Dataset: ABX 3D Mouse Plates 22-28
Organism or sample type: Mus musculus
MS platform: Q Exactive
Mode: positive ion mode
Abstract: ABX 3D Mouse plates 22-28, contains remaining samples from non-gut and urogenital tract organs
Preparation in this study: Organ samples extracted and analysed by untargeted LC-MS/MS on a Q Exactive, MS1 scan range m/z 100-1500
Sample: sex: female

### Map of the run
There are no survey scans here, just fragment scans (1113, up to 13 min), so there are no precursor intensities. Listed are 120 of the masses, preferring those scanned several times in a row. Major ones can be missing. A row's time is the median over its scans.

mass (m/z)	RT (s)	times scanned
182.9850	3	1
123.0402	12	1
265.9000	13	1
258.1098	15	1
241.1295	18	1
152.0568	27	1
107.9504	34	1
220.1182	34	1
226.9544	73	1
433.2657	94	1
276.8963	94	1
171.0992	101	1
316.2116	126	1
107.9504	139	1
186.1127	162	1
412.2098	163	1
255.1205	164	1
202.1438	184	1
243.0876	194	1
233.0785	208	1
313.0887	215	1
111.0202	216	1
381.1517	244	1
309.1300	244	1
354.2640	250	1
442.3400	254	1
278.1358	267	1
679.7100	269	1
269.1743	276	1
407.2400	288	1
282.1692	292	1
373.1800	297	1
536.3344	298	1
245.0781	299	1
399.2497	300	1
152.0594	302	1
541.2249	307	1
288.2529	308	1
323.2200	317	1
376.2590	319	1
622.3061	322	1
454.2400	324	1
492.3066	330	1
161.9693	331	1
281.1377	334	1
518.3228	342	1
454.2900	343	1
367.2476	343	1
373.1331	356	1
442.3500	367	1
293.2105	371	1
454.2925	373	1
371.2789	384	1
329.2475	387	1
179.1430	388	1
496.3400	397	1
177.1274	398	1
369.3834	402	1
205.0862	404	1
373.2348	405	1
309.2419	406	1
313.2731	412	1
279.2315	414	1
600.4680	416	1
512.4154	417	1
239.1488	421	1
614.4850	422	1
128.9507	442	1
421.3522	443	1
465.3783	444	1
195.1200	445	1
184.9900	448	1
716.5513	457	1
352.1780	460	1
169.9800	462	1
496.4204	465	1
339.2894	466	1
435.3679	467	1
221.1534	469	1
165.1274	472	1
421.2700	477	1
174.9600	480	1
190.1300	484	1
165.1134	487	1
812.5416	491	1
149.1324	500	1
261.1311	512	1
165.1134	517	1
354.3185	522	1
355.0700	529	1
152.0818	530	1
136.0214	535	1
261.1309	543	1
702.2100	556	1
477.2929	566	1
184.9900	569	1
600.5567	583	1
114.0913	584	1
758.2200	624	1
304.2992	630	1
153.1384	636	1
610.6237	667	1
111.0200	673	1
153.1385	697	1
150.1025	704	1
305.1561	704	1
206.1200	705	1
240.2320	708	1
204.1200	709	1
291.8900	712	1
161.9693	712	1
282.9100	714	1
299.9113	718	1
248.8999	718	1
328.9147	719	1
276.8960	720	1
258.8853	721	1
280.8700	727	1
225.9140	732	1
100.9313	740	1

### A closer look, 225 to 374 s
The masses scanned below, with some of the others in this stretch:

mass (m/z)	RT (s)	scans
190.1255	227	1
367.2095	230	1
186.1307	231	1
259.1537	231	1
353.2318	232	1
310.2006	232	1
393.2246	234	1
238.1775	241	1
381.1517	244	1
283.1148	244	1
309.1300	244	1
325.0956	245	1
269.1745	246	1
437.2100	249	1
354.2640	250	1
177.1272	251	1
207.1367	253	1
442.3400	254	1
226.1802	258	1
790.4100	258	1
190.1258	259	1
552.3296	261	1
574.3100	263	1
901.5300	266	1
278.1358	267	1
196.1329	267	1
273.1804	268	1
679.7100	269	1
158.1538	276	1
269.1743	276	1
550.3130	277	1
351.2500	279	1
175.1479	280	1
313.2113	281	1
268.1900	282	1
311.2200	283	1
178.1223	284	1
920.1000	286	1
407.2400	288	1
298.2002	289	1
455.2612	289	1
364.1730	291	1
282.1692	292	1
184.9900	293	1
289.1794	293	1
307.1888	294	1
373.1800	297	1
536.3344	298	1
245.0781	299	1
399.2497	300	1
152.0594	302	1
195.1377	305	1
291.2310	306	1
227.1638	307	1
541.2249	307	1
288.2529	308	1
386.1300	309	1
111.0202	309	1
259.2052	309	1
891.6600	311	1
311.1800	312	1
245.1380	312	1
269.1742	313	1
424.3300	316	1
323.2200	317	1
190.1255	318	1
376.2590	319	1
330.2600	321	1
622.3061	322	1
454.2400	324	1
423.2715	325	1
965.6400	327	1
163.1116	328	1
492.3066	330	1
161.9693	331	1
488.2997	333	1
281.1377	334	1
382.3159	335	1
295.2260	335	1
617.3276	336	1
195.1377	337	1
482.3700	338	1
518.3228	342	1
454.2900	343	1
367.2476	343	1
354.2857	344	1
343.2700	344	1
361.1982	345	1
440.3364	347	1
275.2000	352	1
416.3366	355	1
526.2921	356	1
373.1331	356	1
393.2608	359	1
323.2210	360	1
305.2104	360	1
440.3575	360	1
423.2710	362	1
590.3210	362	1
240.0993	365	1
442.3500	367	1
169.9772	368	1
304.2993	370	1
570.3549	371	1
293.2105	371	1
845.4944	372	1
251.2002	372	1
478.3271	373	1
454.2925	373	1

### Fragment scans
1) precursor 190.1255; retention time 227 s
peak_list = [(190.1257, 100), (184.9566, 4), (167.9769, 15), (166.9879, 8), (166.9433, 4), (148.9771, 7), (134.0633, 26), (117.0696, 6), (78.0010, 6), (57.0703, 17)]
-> Ion formula C9H20NOS+; adduct and structure open. Confidence 0.99.
Annotated peaks: 57.0703 = C4H9+; 78.0010 = CH4NOS+; 134.0633 = C5H12NOS+; 190.1257 = C9H20NOS+ (precursor)

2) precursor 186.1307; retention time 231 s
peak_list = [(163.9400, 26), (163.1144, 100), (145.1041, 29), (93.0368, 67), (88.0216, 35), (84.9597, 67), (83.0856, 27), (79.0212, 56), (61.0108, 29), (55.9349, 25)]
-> Ion formula probably C10H20NS+.

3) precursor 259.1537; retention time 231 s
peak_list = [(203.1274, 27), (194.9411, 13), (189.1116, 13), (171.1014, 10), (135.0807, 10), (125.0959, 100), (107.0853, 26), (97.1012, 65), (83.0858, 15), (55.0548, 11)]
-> C13H23O5+; most likely C13H22O5 as [M+H]+. No structure assigned. Confidence 0.86.
Annotated peaks: 55.0548 = C4H7+; 83.0858 = C6H11+; 97.1012 = C7H13+; 107.0853 = C8H11+; 125.0959 = C8H13O+; 135.0807 = C9H11O+; 171.1014 = C9H15O3+; 189.1116 = C9H17O4+; 203.1274 = C10H19O4+
Chance of each structure for C13H22O5 [M+H]+: COC(=O)CCCCCCCC(=O)OCC1CO1 (in silico): 5%; 9-[(3-methyloxiran-2-yl)methoxy]-9-oxononanoic acid, CC1OC1COC(=O)CCCCCCCC(=O)O: 4%; 10-(oxiran-2-ylmethoxy)-10-oxodecanoic acid, O=C(O)CCCCCCCCC(=O)OCC1CO1: 3%; none of these: 88%

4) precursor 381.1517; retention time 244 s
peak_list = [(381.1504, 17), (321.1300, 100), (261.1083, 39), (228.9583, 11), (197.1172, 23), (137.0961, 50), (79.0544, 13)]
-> C17H26NaO8+; most likely C17H26O8 as [M+Na]+. No structure assigned. Confidence 0.99. Class: Carboxylic acids and derivatives.
Annotated peaks: 79.0544 = C6H7+; 137.0961 = C9H13O+; 197.1172 = C11H17O3+; 321.1300 = C15H22NaO6+; 381.1504 = C17H26NaO8+ (precursor)
Chance of each structure for C17H26O8 [M+Na]+: CCC(=O)C(OC(C)=O)C1OC(C)C(C)C(OC(C)=O)C1OC(C)=O: 7%; CCC1CC(COC(C)=O)C(OC(C)=O)C(OC(C)=O)C1OC(C)=O: 6%; none of these: 87%

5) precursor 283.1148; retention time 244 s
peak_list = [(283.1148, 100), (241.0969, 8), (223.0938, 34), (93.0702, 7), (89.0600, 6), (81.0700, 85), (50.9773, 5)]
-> C12H20NaO6+; most likely C12H20O6 as [M+Na]+. No structure assigned. Confidence 0.98. Class: Carboxylic acids and derivatives.
Annotated peaks: 81.0700 = C6H9+; 89.0600 = C4H9O2+; 93.0702 = C7H9+; 223.0938 = C10H16NaO4+; 283.1148 = C12H20NaO6+ (precursor)
Chance of each structure for C12H20O6 [M+Na]+: 2,2-bis(acetyloxymethyl)butyl acetate, CCC(COC(C)=O)(COC(C)=O)COC(C)=O: 12%; 4,6-diacetyloxyhexyl acetate, CC(=O)OCCCC(CCOC(C)=O)OC(C)=O: 11%; 4,5-diacetyloxyhexyl acetate, CC(=O)OCCCC(OC(C)=O)C(C)OC(C)=O: 3%; none of these: 74%

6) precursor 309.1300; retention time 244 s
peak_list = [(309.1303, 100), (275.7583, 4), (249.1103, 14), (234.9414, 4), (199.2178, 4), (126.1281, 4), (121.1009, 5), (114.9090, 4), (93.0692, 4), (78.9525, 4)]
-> Ion formula probably C14H22NaO6+.

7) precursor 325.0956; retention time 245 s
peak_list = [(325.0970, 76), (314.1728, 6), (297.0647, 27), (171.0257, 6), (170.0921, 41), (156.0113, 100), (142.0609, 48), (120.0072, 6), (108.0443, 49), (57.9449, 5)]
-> C13H17N4O4S+; most likely C13H16N4O4S as [M+H]+. No structure assigned. Confidence 0.98. Class: Benzene and substituted derivatives.
Annotated peaks: 108.0443 = C6H6NO+; 142.0609 = C5H8N3O2+; 156.0113 = C6H6NO2S+; 170.0921 = C7H12N3O2+; 171.0257 = C11H7S+; 297.0647 = C11H13N4O4S+; 325.0970 = C13H17N4O4S+ (precursor)
Chance of each structure for C13H16N4O4S [M+H]+: CCOc1nc(NS(=O)(=O)c2ccc(N)cc2)cc(OC)n1 (in silico): 9%; CCOc1cc(NS(=O)(=O)c2ccc(N)cc2)nc(OC)n1 (in silico): 5%; CCOc1cc(OC)nc(NS(=O)(=O)c2ccc(N)cc2)n1 (in silico): 3%; none of these: 83%

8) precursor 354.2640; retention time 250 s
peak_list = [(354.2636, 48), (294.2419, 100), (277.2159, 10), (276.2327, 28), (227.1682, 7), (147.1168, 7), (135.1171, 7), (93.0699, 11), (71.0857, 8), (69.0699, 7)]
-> Ion formula C20H36NO4+; adduct and structure open. Confidence 1.00.
Annotated peaks: 69.0699 = C5H9+; 71.0857 = C5H11+; 93.0699 = C7H9+; 135.1171 = C10H15+; 147.1168 = C11H15+; 276.2327 = C18H30NO+; 277.2159 = C18H29O2+; 294.2419 = C18H32NO2+; 354.2636 = C20H36NO4+ (precursor)

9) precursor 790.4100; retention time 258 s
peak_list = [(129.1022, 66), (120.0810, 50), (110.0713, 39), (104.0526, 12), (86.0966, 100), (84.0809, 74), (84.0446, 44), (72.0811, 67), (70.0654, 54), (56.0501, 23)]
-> Fragments with one fitting formula: 129.1022 C6H13N2O+, 120.0810 C8H10N+, 110.0713 C5H8N3+, 86.0966 C5H12N+, 84.0809 C5H10N+, 84.0446 C4H6NO+, 72.0811 C4H10N+, 70.0654 C4H8N+, 56.0501 C3H6N+. Formula: undetermined. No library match.

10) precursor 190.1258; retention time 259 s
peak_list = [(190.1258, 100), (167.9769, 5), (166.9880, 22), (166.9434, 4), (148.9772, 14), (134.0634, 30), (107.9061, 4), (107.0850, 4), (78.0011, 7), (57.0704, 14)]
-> C9H20NOS+; most likely C9H19NOS as [M+H]+. No structure assigned.

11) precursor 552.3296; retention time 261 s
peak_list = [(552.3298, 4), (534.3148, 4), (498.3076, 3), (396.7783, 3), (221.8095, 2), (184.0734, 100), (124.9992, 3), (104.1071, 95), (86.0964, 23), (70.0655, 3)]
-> Tentatively the lipid LPC 18:2;O2 (C26H50NO9P, [M+H]+). Confidence 0.91.
Annotated peaks: 86.0964 = C5H12N+; 104.1071 = C5H14NO+; 184.0734 = C5H15NO4P+; 552.3298 = C26H51NO9P+ (precursor)

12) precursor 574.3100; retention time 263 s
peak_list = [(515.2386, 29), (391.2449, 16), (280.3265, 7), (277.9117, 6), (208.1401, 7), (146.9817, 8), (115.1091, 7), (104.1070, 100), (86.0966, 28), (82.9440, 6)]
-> Appears at about the same time as scan 11, and the two masses fit one molecule, C26H50NO9P, as [M+H]+ there and [M+Na]+ here. Tentatively the lipid LPC 18:2;O2 (C26H50NO9P, [M+Na]+). Confidence 0.78.
Annotated peaks: 86.0966 = C5H12N+; 104.1070 = C5H14NO+; 146.9817 = C2H5NaO4P+; 391.2449 = C21H36NaO5+; 515.2386 = C23H41NaO9P+

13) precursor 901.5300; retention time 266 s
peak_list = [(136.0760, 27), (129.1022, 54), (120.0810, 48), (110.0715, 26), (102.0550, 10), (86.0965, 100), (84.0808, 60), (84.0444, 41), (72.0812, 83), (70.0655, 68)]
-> Fragments with one fitting formula: 136.0760 C8H10NO+, 129.1022 C6H13N2O+, 120.0810 C8H10N+, 102.0550 C4H8NO2+, 86.0965 C5H12N+, 84.0808 C5H10N+, 84.0444 C4H6NO+, 72.0812 C4H10N+, 70.0655 C4H8N+. Formula: undetermined. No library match.

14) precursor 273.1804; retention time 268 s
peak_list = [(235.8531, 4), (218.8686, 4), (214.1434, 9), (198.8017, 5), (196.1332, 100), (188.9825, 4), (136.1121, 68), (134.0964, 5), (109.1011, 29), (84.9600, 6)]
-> C13H25N2O4+; most likely C13H21NO4 as [M+NH4]+. No structure assigned. Confidence 0.94.
Annotated peaks: 109.1011 = C8H13+; 134.0964 = C9H12N+; 136.1121 = C9H14N+; 196.1332 = C11H18NO2+; 214.1434 = C11H20NO3+

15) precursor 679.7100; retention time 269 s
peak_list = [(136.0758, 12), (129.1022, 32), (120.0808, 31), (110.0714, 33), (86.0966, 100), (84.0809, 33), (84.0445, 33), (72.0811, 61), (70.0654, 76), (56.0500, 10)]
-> Fragments with one fitting formula: 136.0758 C8H10NO+, 129.1022 C6H13N2O+, 120.0808 C8H10N+, 110.0714 C5H8N3+, 86.0966 C5H12N+, 84.0809 C5H10N+, 84.0445 C4H6NO+, 72.0811 C4H10N+, 70.0654 C4H8N+, 56.0500 C3H6N+. Ranked ion formulas (unconfirmed): C44H91N2O2+, score 0.14. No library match.

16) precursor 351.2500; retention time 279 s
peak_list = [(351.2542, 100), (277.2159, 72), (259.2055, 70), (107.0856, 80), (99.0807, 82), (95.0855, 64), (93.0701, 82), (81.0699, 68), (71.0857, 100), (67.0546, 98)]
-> Ion formula probably C21H35O4+. Confidence 0.80.
Annotated peaks: 67.0546 = C5H7+; 71.0857 = C5H11+; 81.0699 = C6H9+; 93.0701 = C7H9+; 95.0855 = C7H11+; 99.0807 = C6H11O+; 107.0856 = C8H11+; 259.2055 = C18H27O+; 277.2159 = C18H29O2+; 351.2542 = C21H35O4+ (precursor)

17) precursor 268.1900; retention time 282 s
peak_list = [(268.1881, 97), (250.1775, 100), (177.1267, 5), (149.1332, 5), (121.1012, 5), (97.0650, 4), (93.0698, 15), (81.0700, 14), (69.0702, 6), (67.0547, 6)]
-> Fragments with one fitting formula: 149.1332 C11H17+, 121.1012 C9H13+, 93.0698 C7H9+, 81.0700 C6H9+, 69.0702 C5H9+, 67.0547 C5H7+. Formula: undetermined. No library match.

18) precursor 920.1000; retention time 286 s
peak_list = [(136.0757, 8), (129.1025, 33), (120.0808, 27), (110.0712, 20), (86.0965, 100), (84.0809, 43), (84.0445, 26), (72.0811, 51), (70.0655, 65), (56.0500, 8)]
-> Fragments with one fitting formula: 136.0757 C8H10NO+, 129.1025 C6H13N2O+, 120.0808 C8H10N+, 110.0712 C5H8N3+, 86.0965 C5H12N+, 84.0809 C5H10N+, 84.0445 C4H6NO+, 72.0811 C4H10N+, 70.0655 C4H8N+, 56.0500 C3H6N+. Formula: undetermined. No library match.

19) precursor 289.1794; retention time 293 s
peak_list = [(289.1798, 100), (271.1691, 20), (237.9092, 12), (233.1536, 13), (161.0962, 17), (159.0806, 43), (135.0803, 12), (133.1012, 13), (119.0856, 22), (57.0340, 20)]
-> Ion formula C18H25O3+; adduct and structure open. Confidence 1.00.
Annotated peaks: 57.0340 = C3H5O+; 119.0856 = C9H11+; 133.1012 = C10H13+; 135.0803 = C9H11O+; 159.0806 = C11H11O+; 161.0962 = C11H13O+; 233.1536 = C15H21O2+; 271.1691 = C18H23O2+; 289.1798 = C18H25O3+ (precursor)

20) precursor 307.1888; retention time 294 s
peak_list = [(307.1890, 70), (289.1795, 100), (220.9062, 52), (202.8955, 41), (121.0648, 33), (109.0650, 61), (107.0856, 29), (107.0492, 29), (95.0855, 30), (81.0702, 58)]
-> Ion formula C18H27O4+; adduct and structure open. Confidence 0.99.
Annotated peaks: 81.0702 = C6H9+; 95.0855 = C7H11+; 107.0492 = C7H7O+; 107.0856 = C8H11+; 109.0650 = C7H9O+; 121.0648 = C8H9O+; 289.1795 = C18H25O3+; 307.1890 = C18H27O4+ (precursor)

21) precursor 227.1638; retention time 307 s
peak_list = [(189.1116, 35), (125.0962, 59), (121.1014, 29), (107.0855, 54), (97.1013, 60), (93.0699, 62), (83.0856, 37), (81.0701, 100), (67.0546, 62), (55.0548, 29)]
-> C13H23O3+; most likely C13H22O3 as [M+H]+. No structure assigned. Confidence 0.73.
Annotated peaks: 55.0548 = C4H7+; 67.0546 = C5H7+; 81.0701 = C6H9+; 83.0856 = C6H11+; 93.0699 = C7H9+; 97.1013 = C7H13+; 107.0855 = C8H11+; 121.1014 = C9H13+; 125.0962 = C8H13O+

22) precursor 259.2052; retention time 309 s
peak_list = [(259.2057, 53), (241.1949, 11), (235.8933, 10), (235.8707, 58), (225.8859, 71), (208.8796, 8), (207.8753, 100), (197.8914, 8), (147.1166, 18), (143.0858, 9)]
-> Ion formula C18H27O+; adduct and structure open. This scan alone may not settle the call. Much of the strong signal is not assigned to this ion.

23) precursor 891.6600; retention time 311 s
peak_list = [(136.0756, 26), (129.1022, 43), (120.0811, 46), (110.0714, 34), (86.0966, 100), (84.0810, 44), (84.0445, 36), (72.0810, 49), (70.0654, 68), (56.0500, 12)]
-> Fragments with one fitting formula: 136.0756 C8H10NO+, 129.1022 C6H13N2O+, 120.0811 C8H10N+, 110.0714 C5H8N3+, 86.0966 C5H12N+, 84.0810 C5H10N+, 84.0445 C4H6NO+, 72.0810 C4H10N+, 70.0654 C4H8N+, 56.0500 C3H6N+. Formula: undetermined. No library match.

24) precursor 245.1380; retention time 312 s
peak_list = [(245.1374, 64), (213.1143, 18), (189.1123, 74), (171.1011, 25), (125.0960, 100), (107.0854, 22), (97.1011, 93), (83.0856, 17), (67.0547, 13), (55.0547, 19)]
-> Ion formula C12H21O5+; adduct and structure open. Confidence 1.00.
Annotated peaks: 55.0547 = C4H7+; 67.0547 = C5H7+; 83.0856 = C6H11+; 97.1011 = C7H13+; 107.0854 = C8H11+; 125.0960 = C8H13O+; 171.1011 = C9H15O3+; 189.1123 = C9H17O4+; 245.1374 = C12H21O5+ (precursor)

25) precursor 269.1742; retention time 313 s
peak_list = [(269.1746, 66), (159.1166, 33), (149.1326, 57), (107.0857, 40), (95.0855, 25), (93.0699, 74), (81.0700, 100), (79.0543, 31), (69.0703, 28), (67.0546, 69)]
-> Ion formula C15H25O4+; adduct and structure open. Confidence 1.00.
Annotated peaks: 67.0546 = C5H7+; 69.0703 = C5H9+; 79.0543 = C6H7+; 81.0700 = C6H9+; 93.0699 = C7H9+; 95.0855 = C7H11+; 107.0857 = C8H11+; 149.1326 = C11H17+; 159.1166 = C12H15+; 269.1746 = C15H25O4+ (precursor)

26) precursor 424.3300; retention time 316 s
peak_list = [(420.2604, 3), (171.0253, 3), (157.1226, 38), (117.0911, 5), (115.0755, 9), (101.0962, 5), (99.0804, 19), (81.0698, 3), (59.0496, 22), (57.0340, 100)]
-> Fragments with one fitting formula: 157.1226 C9H17O2+, 115.0755 C6H11O2+, 99.0804 C6H11O+, 59.0496 C3H7O+, 57.0340 C3H5O+. Formula: undetermined. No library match.

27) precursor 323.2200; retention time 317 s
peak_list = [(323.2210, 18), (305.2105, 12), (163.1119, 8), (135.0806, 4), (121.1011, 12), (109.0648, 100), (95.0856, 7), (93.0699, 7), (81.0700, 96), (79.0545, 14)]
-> Ion formula C19H31O4+; adduct and structure open. Confidence 0.99.
Annotated peaks: 79.0545 = C6H7+; 81.0700 = C6H9+; 93.0699 = C7H9+; 95.0856 = C7H11+; 109.0648 = C7H9O+; 121.1011 = C9H13+; 135.0806 = C9H11O+; 163.1119 = C11H15O+; 305.2105 = C19H29O3+; 323.2210 = C19H31O4+ (precursor)

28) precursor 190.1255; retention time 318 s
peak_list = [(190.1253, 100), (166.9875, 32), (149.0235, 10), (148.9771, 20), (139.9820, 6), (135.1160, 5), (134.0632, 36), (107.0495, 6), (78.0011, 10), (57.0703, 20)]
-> C9H20NOS+; most likely C9H19NOS as [M+H]+. No structure assigned.

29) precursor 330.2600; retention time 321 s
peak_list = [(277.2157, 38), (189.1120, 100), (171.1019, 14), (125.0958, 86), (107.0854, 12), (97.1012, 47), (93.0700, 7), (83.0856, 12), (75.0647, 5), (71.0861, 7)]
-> Fragments with one fitting formula: 107.0854 C8H11+, 97.1012 C7H13+, 93.0700 C7H9+, 83.0856 C6H11+, 71.0861 C5H11+. Formula: undetermined. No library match.

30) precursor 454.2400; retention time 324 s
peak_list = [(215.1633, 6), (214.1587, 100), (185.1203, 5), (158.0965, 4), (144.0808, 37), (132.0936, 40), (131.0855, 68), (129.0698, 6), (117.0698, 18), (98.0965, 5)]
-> Fragments with one fitting formula: 144.0808 C10H10N+, 131.0855 C10H11+, 129.0698 C10H9+, 117.0698 C9H9+, 98.0965 C6H12N+. Ranked ion formulas (unconfirmed): C18H36N3O10+, score 0.26. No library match.

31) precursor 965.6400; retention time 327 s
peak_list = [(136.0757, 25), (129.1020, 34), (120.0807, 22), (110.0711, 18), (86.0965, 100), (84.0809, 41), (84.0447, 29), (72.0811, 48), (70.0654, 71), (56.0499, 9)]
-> Fragments with one fitting formula: 136.0757 C8H10NO+, 120.0807 C8H10N+, 110.0711 C5H8N3+, 86.0965 C5H12N+, 84.0809 C5H10N+, 84.0447 C4H6NO+, 72.0811 C4H10N+, 70.0654 C4H8N+, 56.0499 C3H6N+. Formula: undetermined. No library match.

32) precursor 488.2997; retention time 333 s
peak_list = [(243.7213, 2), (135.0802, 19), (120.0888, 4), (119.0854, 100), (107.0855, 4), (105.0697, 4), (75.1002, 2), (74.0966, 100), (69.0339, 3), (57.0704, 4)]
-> Ranked ion formulas (unconfirmed): C28H42NO6+, score 0.78. If C28H42NO6+: assigned product ions: 135.0802 C9H11O+, 119.0854 C9H11+, 105.0697 C8H9+, 74.0966 C4H12N+. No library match.

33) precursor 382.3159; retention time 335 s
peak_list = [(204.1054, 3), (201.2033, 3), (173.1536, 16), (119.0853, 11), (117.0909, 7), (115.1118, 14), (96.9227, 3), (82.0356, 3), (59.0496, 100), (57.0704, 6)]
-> C19H44NO6+; most likely C19H40O6 as [M+NH4]+. No structure assigned. Confidence 0.97. Class: Organooxygen compounds.
Annotated peaks: 57.0704 = C4H9+; 59.0496 = C3H7O+; 115.1118 = C7H15O+; 117.0909 = C6H13O2+; 119.0853 = C9H11+; 173.1536 = C10H21O2+
Chance of each structure for C19H40O6 [M+NH4]+: 5,8,11,14-tetramethyl-4,7,10,13,16-pentaoxaicosan-2-ol, CCCCOCC(C)OCC(C)OCC(C)OCC(C)OCC(C)O: 21%; CCCCOC(C)COC(C)COC(C)COC(C)COC(C)CO: 10%; CC(C)COC(C)COC(C)COC(C)COC(C)COC(C)CO: 6%; none of these: 63%

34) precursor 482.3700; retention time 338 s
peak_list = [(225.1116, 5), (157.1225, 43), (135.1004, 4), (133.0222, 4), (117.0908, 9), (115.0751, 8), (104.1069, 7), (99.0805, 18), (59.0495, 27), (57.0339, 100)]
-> C24H52NO8+; most likely C24H48O8 as [M+NH4]+. No structure assigned. Confidence 0.86. Class: Organooxygen compounds.
Annotated peaks: 57.0339 = C3H5O+; 59.0495 = C3H7O+; 99.0805 = C6H11O+; 115.0751 = C6H11O2+; 117.0908 = C6H13O2+; 157.1225 = C9H17O2+; 225.1116 = C12H17O4+
Chance of each structure for C24H48O8 [M+NH4]+: C=CCOCC(C)OCC(C)OCC(C)OCC(C)OCC(C)OCC(C)OCC(C)O (in silico): 22%; none of these: 78%

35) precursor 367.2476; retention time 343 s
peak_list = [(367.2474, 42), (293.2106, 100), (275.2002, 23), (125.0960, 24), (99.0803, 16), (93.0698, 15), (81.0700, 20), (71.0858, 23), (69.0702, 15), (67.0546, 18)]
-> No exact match. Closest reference: FA 18:2;O3 ([M+H-H2O]+ 311.2217), shifted by +56.0262 (+C3H4O). That gives C21H35O5+. Treat the relationship as a lead only.
Annotated peaks: 67.0546 = C5H7+; 69.0702 = C5H9+; 81.0700 = C6H9+; 93.0698 = C7H9+; 125.0960 = C8H13O+; 275.2002 = C18H27O2+; 293.2106 = C18H29O3+; 367.2474 = C21H35O5+ (precursor)

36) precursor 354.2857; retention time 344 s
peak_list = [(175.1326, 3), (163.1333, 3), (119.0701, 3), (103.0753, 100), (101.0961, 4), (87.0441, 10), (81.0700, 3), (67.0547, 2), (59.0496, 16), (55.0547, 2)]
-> C17H40NO6+; most likely C17H36O6 as [M+NH4]+. No structure assigned. Confidence 0.94. Class: Organooxygen compounds.
Annotated peaks: 59.0496 = C3H7O+; 87.0441 = C4H7O2+; 103.0753 = C5H11O2+
Chance of each structure for C17H36O6 [M+NH4]+: CCCCOCCOCCOCOCCOCCOCCCC: 42%; none of these: 58%

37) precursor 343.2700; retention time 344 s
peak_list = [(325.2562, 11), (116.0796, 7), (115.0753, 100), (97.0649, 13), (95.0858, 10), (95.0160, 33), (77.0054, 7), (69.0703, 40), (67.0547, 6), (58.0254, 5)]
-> Fragments with one fitting formula: 115.0753 C6H11O2+, 97.0649 C6H9O+, 95.0858 C7H11+, 69.0703 C5H9+, 67.0547 C5H7+. Formula: undetermined. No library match.

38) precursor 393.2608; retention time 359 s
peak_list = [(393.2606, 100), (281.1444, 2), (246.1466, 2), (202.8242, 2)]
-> Ion formula probably C21H38NaO5+. This ion alone may not settle the call.

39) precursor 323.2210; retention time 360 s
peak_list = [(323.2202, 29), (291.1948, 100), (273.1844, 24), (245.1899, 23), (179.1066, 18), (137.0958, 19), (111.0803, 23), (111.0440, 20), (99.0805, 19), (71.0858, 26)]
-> C19H31O4+; most likely C19H30O4 as [M+H]+. No structure assigned. Confidence 0.81. Class: Fatty Acyls.
Annotated peaks: 71.0858 = C5H11+; 99.0805 = C6H11O+; 111.0440 = C6H7O2+; 111.0803 = C7H11O+; 137.0958 = C9H13O+; 179.1066 = C11H15O2+; 245.1899 = C17H25O+; 273.1844 = C18H25O2+; 291.1948 = C18H27O3+; 323.2202 = C19H31O4+ (precursor)

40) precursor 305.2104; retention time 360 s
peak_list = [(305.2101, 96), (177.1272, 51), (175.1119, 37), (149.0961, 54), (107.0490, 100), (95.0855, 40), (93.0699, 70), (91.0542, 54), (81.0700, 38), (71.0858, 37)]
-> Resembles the [M+H-H2O]+ spectrum of FA 20:4;O (m/z 303.2319); the precursor differs by +O -CH2. Ion formula C19H29O3+. Treat the relationship as a lead only.
Annotated peaks: 71.0858 = C5H11+; 81.0700 = C6H9+; 91.0542 = C7H7+; 93.0699 = C7H9+; 95.0855 = C7H11+; 107.0490 = C7H7O+; 149.0961 = C10H13O+; 175.1119 = C12H15O+; 177.1272 = C12H17O+; 305.2101 = C19H29O3+ (precursor)

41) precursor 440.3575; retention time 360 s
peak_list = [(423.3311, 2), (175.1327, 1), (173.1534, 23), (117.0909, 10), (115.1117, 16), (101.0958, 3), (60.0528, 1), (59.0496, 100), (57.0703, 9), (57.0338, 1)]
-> C22H50NO7+; most likely C22H46O7 as [M+NH4]+. No structure assigned. Confidence 0.99. Class: Organooxygen compounds.
Annotated peaks: 57.0703 = C4H9+; 59.0496 = C3H7O+; 115.1117 = C7H15O+; 117.0909 = C6H13O2+; 173.1534 = C10H21O2+
Chance of each structure for C22H46O7 [M+NH4]+: CCCCOCC(C)OCC(C)OCC(C)OCC(C)OCC(C)OCC(C)O: 44%; CCCCOC(C)COC(C)COC(C)COC(C)COC(C)COC(C)CO: 14%; CC(C)COC(C)COC(C)COC(C)COC(C)COC(C)COC(C)CO: 5%; none of these: 37%

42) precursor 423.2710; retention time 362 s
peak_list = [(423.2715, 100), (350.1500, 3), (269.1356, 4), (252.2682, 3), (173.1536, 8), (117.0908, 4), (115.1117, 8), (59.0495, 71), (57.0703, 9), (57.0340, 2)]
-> Ion formula probably C22H40NaO6+. This ion alone may not settle the call. Confidence 0.60.
Annotated peaks: 57.0703 = C4H9+; 59.0495 = C3H7O+; 115.1117 = C7H15O+; 117.0908 = C6H13O2+; 173.1536 = C10H21O2+; 269.1356 = C12H22NaO5+; 423.2715 = C22H40NaO6+ (precursor)

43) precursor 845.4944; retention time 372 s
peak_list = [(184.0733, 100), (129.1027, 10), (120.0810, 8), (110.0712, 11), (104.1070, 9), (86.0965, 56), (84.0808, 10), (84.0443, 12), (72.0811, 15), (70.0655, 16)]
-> Fragments with one fitting formula: 129.1027 C6H13N2O+, 120.0810 C8H10N+, 110.0712 C5H8N3+, 104.1070 C5H14NO+, 86.0965 C5H12N+, 84.0808 C5H10N+, 84.0443 C4H6NO+, 72.0811 C4H10N+, 70.0655 C4H8N+. Formula: undetermined. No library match.

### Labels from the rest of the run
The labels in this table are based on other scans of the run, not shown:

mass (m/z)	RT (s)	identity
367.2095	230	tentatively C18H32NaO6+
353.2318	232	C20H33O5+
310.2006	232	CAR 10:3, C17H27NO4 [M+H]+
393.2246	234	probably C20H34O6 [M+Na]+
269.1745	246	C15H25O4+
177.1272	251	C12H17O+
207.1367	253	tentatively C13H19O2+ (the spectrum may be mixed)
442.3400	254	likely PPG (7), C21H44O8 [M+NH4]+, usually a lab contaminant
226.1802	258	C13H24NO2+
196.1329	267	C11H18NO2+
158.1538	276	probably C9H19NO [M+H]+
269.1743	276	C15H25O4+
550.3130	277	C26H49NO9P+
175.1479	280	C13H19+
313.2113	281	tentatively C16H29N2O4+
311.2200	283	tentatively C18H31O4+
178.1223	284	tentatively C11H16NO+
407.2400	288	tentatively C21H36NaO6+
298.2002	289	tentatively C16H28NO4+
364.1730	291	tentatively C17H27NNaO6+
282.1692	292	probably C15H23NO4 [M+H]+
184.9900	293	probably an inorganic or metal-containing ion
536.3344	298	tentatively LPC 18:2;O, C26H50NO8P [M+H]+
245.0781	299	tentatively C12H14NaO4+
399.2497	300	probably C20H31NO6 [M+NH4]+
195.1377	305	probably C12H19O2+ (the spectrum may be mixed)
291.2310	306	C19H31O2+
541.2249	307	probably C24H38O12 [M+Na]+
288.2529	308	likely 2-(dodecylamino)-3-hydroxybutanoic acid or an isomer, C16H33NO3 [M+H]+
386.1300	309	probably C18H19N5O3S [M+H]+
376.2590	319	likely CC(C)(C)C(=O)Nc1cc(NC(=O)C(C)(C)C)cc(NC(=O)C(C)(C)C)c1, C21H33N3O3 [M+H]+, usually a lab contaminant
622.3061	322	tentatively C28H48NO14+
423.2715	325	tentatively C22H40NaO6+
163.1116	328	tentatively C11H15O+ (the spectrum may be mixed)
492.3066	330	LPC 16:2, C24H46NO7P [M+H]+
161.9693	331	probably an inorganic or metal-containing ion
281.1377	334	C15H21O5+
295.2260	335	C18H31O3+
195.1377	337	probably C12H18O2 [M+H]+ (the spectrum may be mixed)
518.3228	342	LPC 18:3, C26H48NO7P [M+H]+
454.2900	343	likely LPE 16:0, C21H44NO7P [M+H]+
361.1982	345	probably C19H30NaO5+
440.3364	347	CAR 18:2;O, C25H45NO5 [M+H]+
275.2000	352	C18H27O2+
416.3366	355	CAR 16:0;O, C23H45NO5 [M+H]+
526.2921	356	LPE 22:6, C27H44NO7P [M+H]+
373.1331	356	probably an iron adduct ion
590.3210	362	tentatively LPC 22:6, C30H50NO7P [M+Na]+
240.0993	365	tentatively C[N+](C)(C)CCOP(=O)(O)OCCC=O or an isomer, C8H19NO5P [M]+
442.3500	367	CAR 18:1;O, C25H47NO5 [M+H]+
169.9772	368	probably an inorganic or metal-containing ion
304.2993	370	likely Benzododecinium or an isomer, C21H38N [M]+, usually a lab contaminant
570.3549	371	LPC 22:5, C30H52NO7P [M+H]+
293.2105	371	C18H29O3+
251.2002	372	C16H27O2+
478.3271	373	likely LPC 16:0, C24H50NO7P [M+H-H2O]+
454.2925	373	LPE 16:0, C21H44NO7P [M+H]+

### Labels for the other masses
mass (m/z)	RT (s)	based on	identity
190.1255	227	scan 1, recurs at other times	C9H20NOS+ (perhaps background, or a peak's tail)
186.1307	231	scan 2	tentatively C10H20NS+
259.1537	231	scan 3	probably C13H22O5 [M+H]+
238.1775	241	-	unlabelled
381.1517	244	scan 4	probably C17H26O8 [M+Na]+
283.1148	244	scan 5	probably C12H20O6 [M+Na]+
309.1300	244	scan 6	tentatively C14H22NaO6+
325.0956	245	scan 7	probably C13H16N4O4S [M+H]+
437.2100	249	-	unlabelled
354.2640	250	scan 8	C20H36NO4+
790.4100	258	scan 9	unlabelled
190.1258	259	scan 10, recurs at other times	probably C9H19NOS [M+H]+ (perhaps background, or a peak's tail)
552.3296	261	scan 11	tentatively LPC 18:2;O2, C26H50NO9P [M+H]+
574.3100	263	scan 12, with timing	probably [M+Na]+ of the molecule that gives 552.3296 (tentatively LPC 18:2;O2)
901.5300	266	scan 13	unlabelled
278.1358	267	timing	probably [M+Na]+ of the molecule that gives 273.1804 (C13H21NO4)
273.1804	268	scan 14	probably C13H21NO4 [M+NH4]+
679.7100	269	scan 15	unlabelled
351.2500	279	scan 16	tentatively C21H35O4+
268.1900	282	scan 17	unlabelled
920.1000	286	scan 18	unlabelled
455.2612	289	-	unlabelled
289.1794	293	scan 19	C18H25O3+
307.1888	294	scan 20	C18H27O4+
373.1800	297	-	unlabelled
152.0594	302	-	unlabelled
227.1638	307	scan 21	probably C13H22O3 [M+H]+
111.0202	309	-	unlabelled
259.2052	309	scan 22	probably C18H27O+ (the spectrum may be mixed)
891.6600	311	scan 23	unlabelled
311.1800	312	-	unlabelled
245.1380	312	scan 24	C12H21O5+
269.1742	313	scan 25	C15H25O4+
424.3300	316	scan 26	unlabelled
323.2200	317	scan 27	C19H31O4+
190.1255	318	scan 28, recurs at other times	probably C9H19NOS [M+H]+ (perhaps background, or a peak's tail)
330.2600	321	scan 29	unlabelled
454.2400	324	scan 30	unlabelled
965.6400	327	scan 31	unlabelled
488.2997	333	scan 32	unlabelled
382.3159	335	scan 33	probably C19H40O6 [M+NH4]+
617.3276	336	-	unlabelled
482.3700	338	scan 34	probably C24H48O8 [M+NH4]+
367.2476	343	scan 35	C21H35O5+
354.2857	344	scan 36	probably C17H36O6 [M+NH4]+
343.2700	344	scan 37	unlabelled
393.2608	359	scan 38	tentatively C21H38NaO5+
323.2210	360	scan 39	probably C19H30O4 [M+H]+
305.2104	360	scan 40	C19H29O3+
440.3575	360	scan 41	probably C22H46O7 [M+NH4]+
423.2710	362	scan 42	tentatively C22H40NaO6+
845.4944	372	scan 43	unlabelled

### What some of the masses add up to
- At 261 s, 2 masses probably come from one molecule, tentatively LPC 18:2;O2 (C26H50NO9P): 552.3296 [M+H]+ and 574.3100 [M+Na]+.
- At 268 s, 2 masses probably come from one molecule, C13H21NO4: 273.1804 [M+NH4]+ and 278.1358 [M+Na]+.